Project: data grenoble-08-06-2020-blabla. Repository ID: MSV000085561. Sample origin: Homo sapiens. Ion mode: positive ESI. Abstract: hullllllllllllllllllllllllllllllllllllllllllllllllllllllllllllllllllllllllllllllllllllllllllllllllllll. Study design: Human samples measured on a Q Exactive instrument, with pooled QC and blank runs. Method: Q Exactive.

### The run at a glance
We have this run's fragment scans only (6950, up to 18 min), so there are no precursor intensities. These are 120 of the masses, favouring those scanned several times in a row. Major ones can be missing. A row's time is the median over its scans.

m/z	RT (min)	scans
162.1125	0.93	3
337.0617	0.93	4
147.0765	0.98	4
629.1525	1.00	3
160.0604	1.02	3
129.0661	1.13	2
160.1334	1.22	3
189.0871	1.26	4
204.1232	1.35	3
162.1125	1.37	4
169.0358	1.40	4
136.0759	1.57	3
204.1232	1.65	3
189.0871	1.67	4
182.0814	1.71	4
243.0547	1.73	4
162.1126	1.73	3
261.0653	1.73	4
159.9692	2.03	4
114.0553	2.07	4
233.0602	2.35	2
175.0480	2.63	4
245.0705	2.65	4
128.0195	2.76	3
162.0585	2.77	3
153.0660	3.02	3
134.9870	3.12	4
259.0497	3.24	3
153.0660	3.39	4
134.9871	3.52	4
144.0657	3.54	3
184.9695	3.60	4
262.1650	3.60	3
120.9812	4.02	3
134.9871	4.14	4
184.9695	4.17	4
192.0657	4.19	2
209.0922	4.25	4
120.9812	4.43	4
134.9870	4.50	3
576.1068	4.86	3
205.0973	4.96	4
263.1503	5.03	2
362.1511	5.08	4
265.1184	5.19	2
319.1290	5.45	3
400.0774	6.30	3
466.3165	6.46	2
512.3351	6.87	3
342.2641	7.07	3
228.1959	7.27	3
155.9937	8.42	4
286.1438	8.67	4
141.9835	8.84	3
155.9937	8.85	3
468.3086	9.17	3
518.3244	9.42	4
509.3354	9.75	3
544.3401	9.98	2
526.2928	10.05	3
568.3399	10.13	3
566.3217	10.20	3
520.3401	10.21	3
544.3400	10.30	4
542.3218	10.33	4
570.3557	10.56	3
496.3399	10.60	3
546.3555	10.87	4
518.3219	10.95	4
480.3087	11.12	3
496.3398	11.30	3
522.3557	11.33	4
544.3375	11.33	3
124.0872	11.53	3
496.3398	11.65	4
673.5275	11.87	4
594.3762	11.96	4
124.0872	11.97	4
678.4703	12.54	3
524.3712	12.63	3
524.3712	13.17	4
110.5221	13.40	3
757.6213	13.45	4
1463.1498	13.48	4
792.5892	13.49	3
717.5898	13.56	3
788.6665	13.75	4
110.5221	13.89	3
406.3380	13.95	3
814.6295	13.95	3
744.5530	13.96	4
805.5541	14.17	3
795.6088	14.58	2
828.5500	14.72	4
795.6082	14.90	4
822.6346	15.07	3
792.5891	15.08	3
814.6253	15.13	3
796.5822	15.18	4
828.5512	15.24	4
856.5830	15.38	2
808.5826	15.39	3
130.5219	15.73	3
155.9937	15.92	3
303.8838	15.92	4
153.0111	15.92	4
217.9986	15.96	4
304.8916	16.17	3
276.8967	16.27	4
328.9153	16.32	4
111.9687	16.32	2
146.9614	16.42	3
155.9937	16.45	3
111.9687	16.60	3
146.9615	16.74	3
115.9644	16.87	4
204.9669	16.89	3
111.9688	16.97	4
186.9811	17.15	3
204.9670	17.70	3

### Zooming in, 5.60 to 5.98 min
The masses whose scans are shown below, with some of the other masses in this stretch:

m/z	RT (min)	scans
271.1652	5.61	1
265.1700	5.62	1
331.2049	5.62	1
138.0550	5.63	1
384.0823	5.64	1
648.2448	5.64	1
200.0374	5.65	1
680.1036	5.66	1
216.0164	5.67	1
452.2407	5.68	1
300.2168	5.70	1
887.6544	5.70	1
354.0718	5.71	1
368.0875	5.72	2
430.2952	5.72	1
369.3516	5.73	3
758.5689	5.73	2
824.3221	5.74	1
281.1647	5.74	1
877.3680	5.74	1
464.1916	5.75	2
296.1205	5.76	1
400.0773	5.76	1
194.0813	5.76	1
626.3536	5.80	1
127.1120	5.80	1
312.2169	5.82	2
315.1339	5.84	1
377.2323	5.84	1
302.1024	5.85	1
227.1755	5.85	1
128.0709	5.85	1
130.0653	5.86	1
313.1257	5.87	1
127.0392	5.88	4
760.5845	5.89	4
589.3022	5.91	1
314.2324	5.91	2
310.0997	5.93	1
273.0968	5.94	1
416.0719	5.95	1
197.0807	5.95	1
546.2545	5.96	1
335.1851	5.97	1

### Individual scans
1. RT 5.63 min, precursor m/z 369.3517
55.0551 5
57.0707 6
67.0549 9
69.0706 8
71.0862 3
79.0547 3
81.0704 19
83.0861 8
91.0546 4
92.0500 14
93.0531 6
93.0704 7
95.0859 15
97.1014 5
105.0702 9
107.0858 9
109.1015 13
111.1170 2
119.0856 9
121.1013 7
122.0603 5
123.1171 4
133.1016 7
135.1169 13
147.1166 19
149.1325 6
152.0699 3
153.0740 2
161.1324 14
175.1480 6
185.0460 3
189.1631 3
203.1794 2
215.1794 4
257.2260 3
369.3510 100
Composition C27H45+; not identified further. Estimated probability 1.00. Likely class: Steroids and steroid derivatives.
Peak formulas, by exact mass:
  369.3510 precursor
  215.1794 C16H23+
  203.1794 C15H23+
  175.1480 C13H19+
  161.1324 C12H17+
  149.1325 C11H17+
  147.1166 C11H15+
  135.1169 C10H15+
  133.1016 C10H13+
  123.1171 C9H15+
  121.1013 C9H13+
  119.0856 C9H11+
  111.1170 C8H15+
  109.1015 C8H13+
  107.0858 C8H11+
  105.0702 C8H9+
  97.1014 C7H13+
  95.0859 C7H11+
  93.0704 C7H9+
  91.0546 C7H7+
  83.0861 C6H11+
  81.0704 C6H9+
  79.0547 C6H7+
  71.0862 C5H11+
  69.0706 C5H9+
  67.0549 C5H7+
  57.0707 C4H9+
  55.0551 C4H7+
Possible structures (probability):
  Cholestan-3-One, CC(C)CCCC(C)C1CCC2C3CCC4CC(=O)CCC4(C)C3CCC12C as [M+H-H2O]+: 0.18
  5-beta-cholestan-3-beta,6-beta-diol, CC(C)CCCC(C)C1CCC2C3CC(O)C4CC(O)CCC4(C)C3CCC12C as [M+H-2H2O]+: 0.07
  5beta-cholestane-3alpha,7alpha-diol, CC(C)CCCC(C)C1CCC2C3C(O)CC4CC(O)CCC4(C)C3CCC12C as [M+H-2H2O]+: 0.06
  5alpha-Hydroxycholesterol, CC(C)CCCC(C)C1CCC2C3CCC4(O)CC(O)CCC4(C)C3CCC12C as [M+H-2H2O]+: 0.06
  CC(C)CCCC(C)C1CCC2C3CCC4CC(O)CC(O)C4(C)C3CCC12C as [M+H-2H2O]+: 0.05
  something else: 0.58

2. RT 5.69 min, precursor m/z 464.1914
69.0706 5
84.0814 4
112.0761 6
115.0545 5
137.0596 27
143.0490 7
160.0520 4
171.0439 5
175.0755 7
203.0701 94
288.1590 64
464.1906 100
Composition C23H30NO9+; not identified further. Estimated probability 1.00. Likely class: Organooxygen compounds.
Peak formulas, by exact mass:
  464.1906 precursor
  203.0701 C12H11O3+
  175.0755 C11H11O2+
  171.0439 C11H7O2+
  143.0490 C10H7O+
  137.0596 C8H9O2+
  115.0545 C9H7+
  112.0761 C6H10NO+
  84.0814 C5H10N+
  69.0706 C5H9+

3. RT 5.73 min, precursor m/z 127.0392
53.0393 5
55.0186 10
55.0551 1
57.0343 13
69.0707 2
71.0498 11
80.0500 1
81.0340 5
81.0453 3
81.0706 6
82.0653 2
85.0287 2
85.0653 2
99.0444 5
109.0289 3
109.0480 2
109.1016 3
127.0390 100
Composition C6H7O3+; not identified further. Estimated probability 1.00.
Peak formulas, by exact mass:
  127.0390 precursor
  109.0289 C6H5O2+ (H2O lost)
  99.0444 C5H7O2+ (CO lost)
  85.0287 C4H5O2+ (C2H2O lost)
  81.0340 C5H5O+ (CH2O2 lost)
  71.0498 C4H7O+ (C2O2 lost)
  57.0343 C3H5O+ (C3H2O2 lost)
  55.0551 C4H7+ (C2O3 lost)
  55.0186 C3H3O+ (C3H4O2 lost)
  53.0393 C4H5+ (C2H2O3 lost)

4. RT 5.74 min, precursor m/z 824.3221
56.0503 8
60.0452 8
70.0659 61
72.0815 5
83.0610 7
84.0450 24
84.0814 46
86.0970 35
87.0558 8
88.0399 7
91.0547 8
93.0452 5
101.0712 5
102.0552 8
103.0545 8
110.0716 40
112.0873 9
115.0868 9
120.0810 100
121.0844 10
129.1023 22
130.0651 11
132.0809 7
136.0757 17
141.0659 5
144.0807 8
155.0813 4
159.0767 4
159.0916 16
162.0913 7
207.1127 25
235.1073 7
By mass alone: 136.0757 C8H10NO+, 132.0809 C9H10N+, 130.0651 C9H8N+, 129.1023 C6H13N2O+, 120.0810 C8H10N+, 115.0868 C5H11N2O+, 112.0873 C5H10N3+, 110.0716 C5H8N3+, 103.0545 C8H7+, 102.0552 C4H8NO2+, 101.0712 C4H9N2O+, 91.0547 C7H7+, 88.0399 C3H6NO2+, 87.0558 C3H7N2O+, 86.0970 C5H12N+, 84.0814 C5H10N+, 84.0450 C4H6NO+, 83.0610 C4H7N2+, 72.0815 C4H10N+, 70.0659 C4H8N+. Commonly read as 136.0757 (tyrosine immonium), 120.0810 (phenylalanine immonium), 110.0716 (histidine immonium), though other structures fit.

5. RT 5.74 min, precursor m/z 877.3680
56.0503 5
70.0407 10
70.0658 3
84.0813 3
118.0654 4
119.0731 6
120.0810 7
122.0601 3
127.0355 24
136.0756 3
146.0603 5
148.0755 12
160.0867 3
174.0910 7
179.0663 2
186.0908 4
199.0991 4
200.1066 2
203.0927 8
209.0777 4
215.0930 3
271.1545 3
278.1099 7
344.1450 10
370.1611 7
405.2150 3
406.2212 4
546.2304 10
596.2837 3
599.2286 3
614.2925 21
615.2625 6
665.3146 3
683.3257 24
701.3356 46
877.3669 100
By mass alone: 146.0603 C9H8NO+, 122.0601 C7H8NO+, 120.0810 C8H10N+, 118.0654 C8H8N+, 84.0813 C5H10N+, 70.0658 C4H8N+, 70.0407 C2H4N3+. Commonly read as 120.0810 (phenylalanine immonium), though other structures fit.

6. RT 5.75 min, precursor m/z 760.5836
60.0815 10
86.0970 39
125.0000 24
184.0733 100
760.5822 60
Lipid: PC 34:1 (C42H82NO8P, [M+H]+).
Peak formulas, by exact mass:
  760.5822 precursor
  184.0733 C5H15NO4P+
  125.0000 C2H6O4P+
  86.0970 C5H12N+
  60.0815 C3H10N+

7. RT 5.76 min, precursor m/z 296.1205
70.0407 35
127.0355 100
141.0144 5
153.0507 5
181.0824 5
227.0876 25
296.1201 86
Tentatively OCC1COC(Cn2cncn2)(c2ccc(F)cc2F)C1 (C14H15F2N3O2, [M+H]+). Estimated probability 0.69.
Peak formulas, by exact mass:
  296.1201 precursor
  227.0876 C10H11F2N3O+•
  181.0824 C11H11F2+
  153.0507 C9H7F2+
  127.0355 C7H5F2+
Possible structures for C14H15F2N3O2 [M+H]+ (probability):
  OCC1COC(Cn2cncn2)(c2ccc(F)cc2F)C1: 0.69
  something else: 0.31

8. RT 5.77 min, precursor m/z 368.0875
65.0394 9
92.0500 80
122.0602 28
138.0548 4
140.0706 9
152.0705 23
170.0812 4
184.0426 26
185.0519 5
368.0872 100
[M+H]+ of Pantoprazole sulfide (C16H15F2N3O3S); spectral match. COc1ccnc(CSc2nc3cc(OC(F)F)ccc3[nH]2)c1OC Regioisomers cannot be ruled out by MS2.
Peak formulas, by exact mass:
  368.0872 precursor
  184.0426 C8H10NO2S+ from *SCc1nccc(OC)c1OC
  152.0705 C8H10NO2+ from *Cc1nccc(OC)c1OC
  138.0548 C7H8NO2+ from *c1nccc(OC)c1OC
  122.0602 C7H8NO+

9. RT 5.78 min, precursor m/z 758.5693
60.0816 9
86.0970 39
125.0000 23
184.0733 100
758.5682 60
Lipid: PC 34:2 (C42H80NO8P, [M+H]+). Sum composition; the individual chains are not resolved.
Peak formulas, by exact mass:
  758.5682 precursor
  184.0733 C5H15NO4P+
  125.0000 C2H6O4P+
  86.0970 C5H12N+
  60.0816 C3H10N+

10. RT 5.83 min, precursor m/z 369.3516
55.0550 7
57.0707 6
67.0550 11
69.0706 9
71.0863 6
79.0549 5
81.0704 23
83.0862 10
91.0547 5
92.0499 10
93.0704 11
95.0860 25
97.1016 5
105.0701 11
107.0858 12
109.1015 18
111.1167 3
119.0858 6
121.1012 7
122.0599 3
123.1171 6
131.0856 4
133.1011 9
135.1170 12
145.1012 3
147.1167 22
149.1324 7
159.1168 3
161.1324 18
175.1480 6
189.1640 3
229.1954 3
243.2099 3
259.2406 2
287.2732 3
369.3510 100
Composition C27H45+; not identified further. Estimated probability 1.00.
Peak formulas, by exact mass:
  369.3510 precursor
  229.1954 C17H25+
  189.1640 C14H21+
  175.1480 C13H19+
  161.1324 C12H17+
  159.1168 C12H15+
  149.1324 C11H17+
  147.1167 C11H15+
  145.1012 C11H13+
  135.1170 C10H15+
  133.1011 C10H13+
  131.0856 C10H11+
  123.1171 C9H15+
  121.1012 C9H13+
  119.0858 C9H11+
  111.1167 C8H15+
  109.1015 C8H13+
  107.0858 C8H11+
  105.0701 C8H9+
  97.1016 C7H13+
  95.0860 C7H11+
  93.0704 C7H9+
  91.0547 C7H7+
  83.0862 C6H11+
  81.0704 C6H9+
  79.0549 C6H7+
  71.0863 C5H11+
  69.0706 C5H9+
  67.0550 C5H7+
  57.0707 C4H9+
  55.0550 C4H7+
Possible structures (probability):
  Cholestan-3-One, CC(C)CCCC(C)C1CCC2C3CCC4CC(=O)CCC4(C)C3CCC12C as [M+H-H2O]+: 0.18
  5-beta-cholestan-3-beta,6-beta-diol, CC(C)CCCC(C)C1CCC2C3CC(O)C4CC(O)CCC4(C)C3CCC12C as [M+H-2H2O]+: 0.07
  5beta-cholestane-3alpha,7alpha-diol, CC(C)CCCC(C)C1CCC2C3C(O)CC4CC(O)CCC4(C)C3CCC12C as [M+H-2H2O]+: 0.06
  5alpha-Hydroxycholesterol, CC(C)CCCC(C)C1CCC2C3CCC4(O)CC(O)CCC4(C)C3CCC12C as [M+H-2H2O]+: 0.06
  CC(C)CCCC(C)C1CCC2C3CCC4CC(O)CC(O)C4(C)C3CCC12C as [M+H-2H2O]+: 0.05
  something else: 0.58

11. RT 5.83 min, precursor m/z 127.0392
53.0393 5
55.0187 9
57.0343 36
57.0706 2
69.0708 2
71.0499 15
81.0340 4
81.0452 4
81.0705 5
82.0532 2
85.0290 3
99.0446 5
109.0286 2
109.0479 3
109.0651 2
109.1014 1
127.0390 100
Composition C6H7O3+; not identified further. Estimated probability 1.00.
Peak formulas, by exact mass:
  127.0390 precursor
  109.0286 C6H5O2+ (H2O lost)
  99.0446 C5H7O2+ (CO lost)
  85.0290 C4H5O2+ (C2H2O lost)
  81.0340 C5H5O+ (CH2O2 lost)
  71.0499 C4H7O+ (C2O2 lost)
  57.0343 C3H5O+ (C3H2O2 lost)
  55.0187 C3H3O+ (C3H4O2 lost)
  53.0393 C4H5+ (C2H2O3 lost)

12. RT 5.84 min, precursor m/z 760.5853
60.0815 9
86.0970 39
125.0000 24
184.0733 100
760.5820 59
PC 34:1, C42H82NO8P, [M+H]+; phosphatidylcholine by its class-specific fragments. Sum composition; the individual chains are not resolved.
Peak formulas, by exact mass:
  760.5820 precursor
  184.0733 C5H15NO4P+
  125.0000 C2H6O4P+
  86.0970 C5H12N+
  60.0815 C3H10N+

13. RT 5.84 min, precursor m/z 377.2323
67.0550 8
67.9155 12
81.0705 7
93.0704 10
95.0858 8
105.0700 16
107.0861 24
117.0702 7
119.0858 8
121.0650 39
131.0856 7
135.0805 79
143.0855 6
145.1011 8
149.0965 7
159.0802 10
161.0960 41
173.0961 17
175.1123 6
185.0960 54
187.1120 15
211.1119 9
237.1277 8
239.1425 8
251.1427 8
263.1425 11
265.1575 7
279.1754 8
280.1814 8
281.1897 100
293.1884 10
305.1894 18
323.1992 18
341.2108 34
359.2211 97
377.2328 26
Likely formula C22H32O5 ([M+H]+, ion C22H33O5+).

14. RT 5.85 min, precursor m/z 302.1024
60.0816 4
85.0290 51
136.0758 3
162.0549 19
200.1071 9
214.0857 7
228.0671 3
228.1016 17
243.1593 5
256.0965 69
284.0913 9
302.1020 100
Composition C16H16NO5+; not identified further.

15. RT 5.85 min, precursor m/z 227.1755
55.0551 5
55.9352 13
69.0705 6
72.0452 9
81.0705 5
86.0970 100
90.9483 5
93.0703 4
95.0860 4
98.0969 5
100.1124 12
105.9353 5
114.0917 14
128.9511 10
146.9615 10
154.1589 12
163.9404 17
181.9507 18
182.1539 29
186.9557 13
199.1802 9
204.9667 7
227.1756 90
Likely formula C12H22N2O2 ([M+H]+, ion C12H23N2O2+). Estimated probability 0.91.
Peak formulas, by exact mass:
  227.1756 precursor
  182.1539 C11H20NO+ (CH3NO lost)
  154.1589 C10H20N+ (C2H3NO2 lost)
  114.0917 C6H12NO+
  100.1124 C6H14N+
  98.0969 C6H12N+
  95.0860 C7H11+
  93.0703 C7H9+
  86.0970 C5H12N+
  81.0705 C6H9+
  72.0452 C3H6NO+
  69.0705 C5H9+
  55.0551 C4H7+
Possible structures for C12H22N2O2 [M+H]+ (probability):
  Cyclo(L-leucyl-leucyl), CC(C)CC1NC(=O)C(CC(C)C)NC1=O: 0.13
  cyclo(L-isoleucyl-isoleucyl), CCC(C)C1NC(=O)C(C(C)CC)NC1=O: 0.05
  Cyclo-(Leu-Ile), CCC(C)C1N=C(O)C(CC(C)C)N=C1O: 0.04
  something else: 0.78

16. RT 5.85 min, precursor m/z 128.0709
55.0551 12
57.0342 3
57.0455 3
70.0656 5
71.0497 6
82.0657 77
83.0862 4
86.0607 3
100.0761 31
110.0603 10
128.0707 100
Composition C6H10NO2+; not identified further. Estimated probability 1.00.
Peak formulas, by exact mass:
  128.0707 precursor
  110.0603 C6H8NO+ (H2O lost)
  100.0761 C5H10NO+ (CO lost)
  86.0607 C4H8NO+ (C2H2O lost)
  82.0657 C5H8N+ (CH2O2 lost)
  71.0497 C4H7O+ (C2H3NO lost)
  70.0656 C4H8N+ (C2H2O2 lost)
  57.0342 C3H5O+ (C3H5NO lost)
  55.0551 C4H7+ (C2H3NO2 lost)

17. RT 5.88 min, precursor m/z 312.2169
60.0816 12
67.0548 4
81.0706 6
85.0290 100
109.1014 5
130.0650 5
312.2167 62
Lipid: CAR 10:2 (C17H29NO4, [M+H]+).
Peak formulas, by exact mass:
  312.2167 precursor
  130.0650 C9H8N+
  109.1014 C8H13+
  85.0290 C4H5O2+
  81.0706 C6H9+
  67.0548 C5H7+
  60.0816 C3H10N+

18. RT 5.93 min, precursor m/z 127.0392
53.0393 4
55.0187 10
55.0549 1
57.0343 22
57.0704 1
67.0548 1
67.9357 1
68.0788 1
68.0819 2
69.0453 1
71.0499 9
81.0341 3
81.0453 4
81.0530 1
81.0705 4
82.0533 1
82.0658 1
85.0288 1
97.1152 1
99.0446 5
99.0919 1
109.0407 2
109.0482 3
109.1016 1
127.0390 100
Composition C6H7O3+; not identified further. Estimated probability 1.00.
Peak formulas, by exact mass:
  127.0390 precursor
  99.0446 C5H7O2+ (CO lost)
  85.0288 C4H5O2+ (C2H2O lost)
  81.0341 C5H5O+ (CH2O2 lost)
  71.0499 C4H7O+ (C2O2 lost)
  57.0343 C3H5O+ (C3H2O2 lost)
  55.0549 C4H7+ (C2O3 lost)
  55.0187 C3H3O+ (C3H4O2 lost)
  53.0393 C4H5+ (C2H2O3 lost)

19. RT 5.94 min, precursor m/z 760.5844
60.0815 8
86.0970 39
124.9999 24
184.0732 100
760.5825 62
[M+H]+ of PC 34:1, C42H82NO8P (rule-based lipid annotation).
Peak formulas, by exact mass:
  760.5825 precursor
  184.0732 C5H15NO4P+
  124.9999 C2H6O4P+
  86.0970 C5H12N+
  60.0815 C3H10N+

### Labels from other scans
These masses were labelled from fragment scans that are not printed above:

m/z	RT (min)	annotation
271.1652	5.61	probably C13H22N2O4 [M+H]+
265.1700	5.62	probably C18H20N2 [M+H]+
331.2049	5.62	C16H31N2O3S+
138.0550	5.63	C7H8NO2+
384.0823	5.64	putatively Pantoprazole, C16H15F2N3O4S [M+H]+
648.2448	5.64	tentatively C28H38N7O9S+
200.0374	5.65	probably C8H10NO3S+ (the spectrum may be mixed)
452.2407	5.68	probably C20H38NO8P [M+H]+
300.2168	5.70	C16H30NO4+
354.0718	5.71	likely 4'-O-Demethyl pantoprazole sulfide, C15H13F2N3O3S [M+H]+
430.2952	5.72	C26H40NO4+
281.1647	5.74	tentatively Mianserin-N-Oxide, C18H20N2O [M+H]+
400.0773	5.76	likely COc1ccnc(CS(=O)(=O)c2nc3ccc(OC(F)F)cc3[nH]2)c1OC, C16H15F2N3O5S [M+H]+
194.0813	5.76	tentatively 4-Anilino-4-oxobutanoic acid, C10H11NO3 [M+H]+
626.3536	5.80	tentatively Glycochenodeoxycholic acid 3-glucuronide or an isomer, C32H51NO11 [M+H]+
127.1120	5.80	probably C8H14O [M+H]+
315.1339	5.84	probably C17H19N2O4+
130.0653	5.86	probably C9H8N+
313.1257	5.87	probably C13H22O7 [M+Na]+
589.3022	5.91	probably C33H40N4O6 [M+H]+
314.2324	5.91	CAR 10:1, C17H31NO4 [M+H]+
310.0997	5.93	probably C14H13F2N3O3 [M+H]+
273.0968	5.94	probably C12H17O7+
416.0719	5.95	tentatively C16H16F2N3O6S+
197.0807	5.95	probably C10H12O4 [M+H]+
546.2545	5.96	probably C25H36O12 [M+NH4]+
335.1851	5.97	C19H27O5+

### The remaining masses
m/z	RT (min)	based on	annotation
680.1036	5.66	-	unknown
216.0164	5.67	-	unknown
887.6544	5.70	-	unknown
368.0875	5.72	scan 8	putatively Pantoprazole sulfide, C16H15F2N3O3S [M+H]+
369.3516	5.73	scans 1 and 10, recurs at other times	C27H45+ (perhaps background, or a peak's tail)
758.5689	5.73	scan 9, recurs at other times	PC 34:2, C42H80NO8P [M+H]+ (perhaps background, or a peak's tail)
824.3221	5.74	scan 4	unknown
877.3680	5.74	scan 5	unknown
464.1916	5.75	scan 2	C23H30NO9+
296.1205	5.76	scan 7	tentatively OCC1COC(Cn2cncn2)(c2ccc(F)cc2F)C1, C14H15F2N3O2 [M+H]+
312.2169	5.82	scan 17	CAR 10:2, C17H29NO4 [M+H]+
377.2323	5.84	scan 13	probably C22H32O5 [M+H]+
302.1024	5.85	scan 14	probably C16H16NO5+
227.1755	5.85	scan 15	probably C12H22N2O2 [M+H]+
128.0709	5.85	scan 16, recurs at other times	C6H10NO2+ (perhaps background, or a peak's tail)
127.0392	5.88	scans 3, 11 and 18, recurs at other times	C6H7O3+ (perhaps background, or a peak's tail)
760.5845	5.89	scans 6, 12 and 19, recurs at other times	PC 34:1, C42H82NO8P [M+H]+ (perhaps background, or a peak's tail)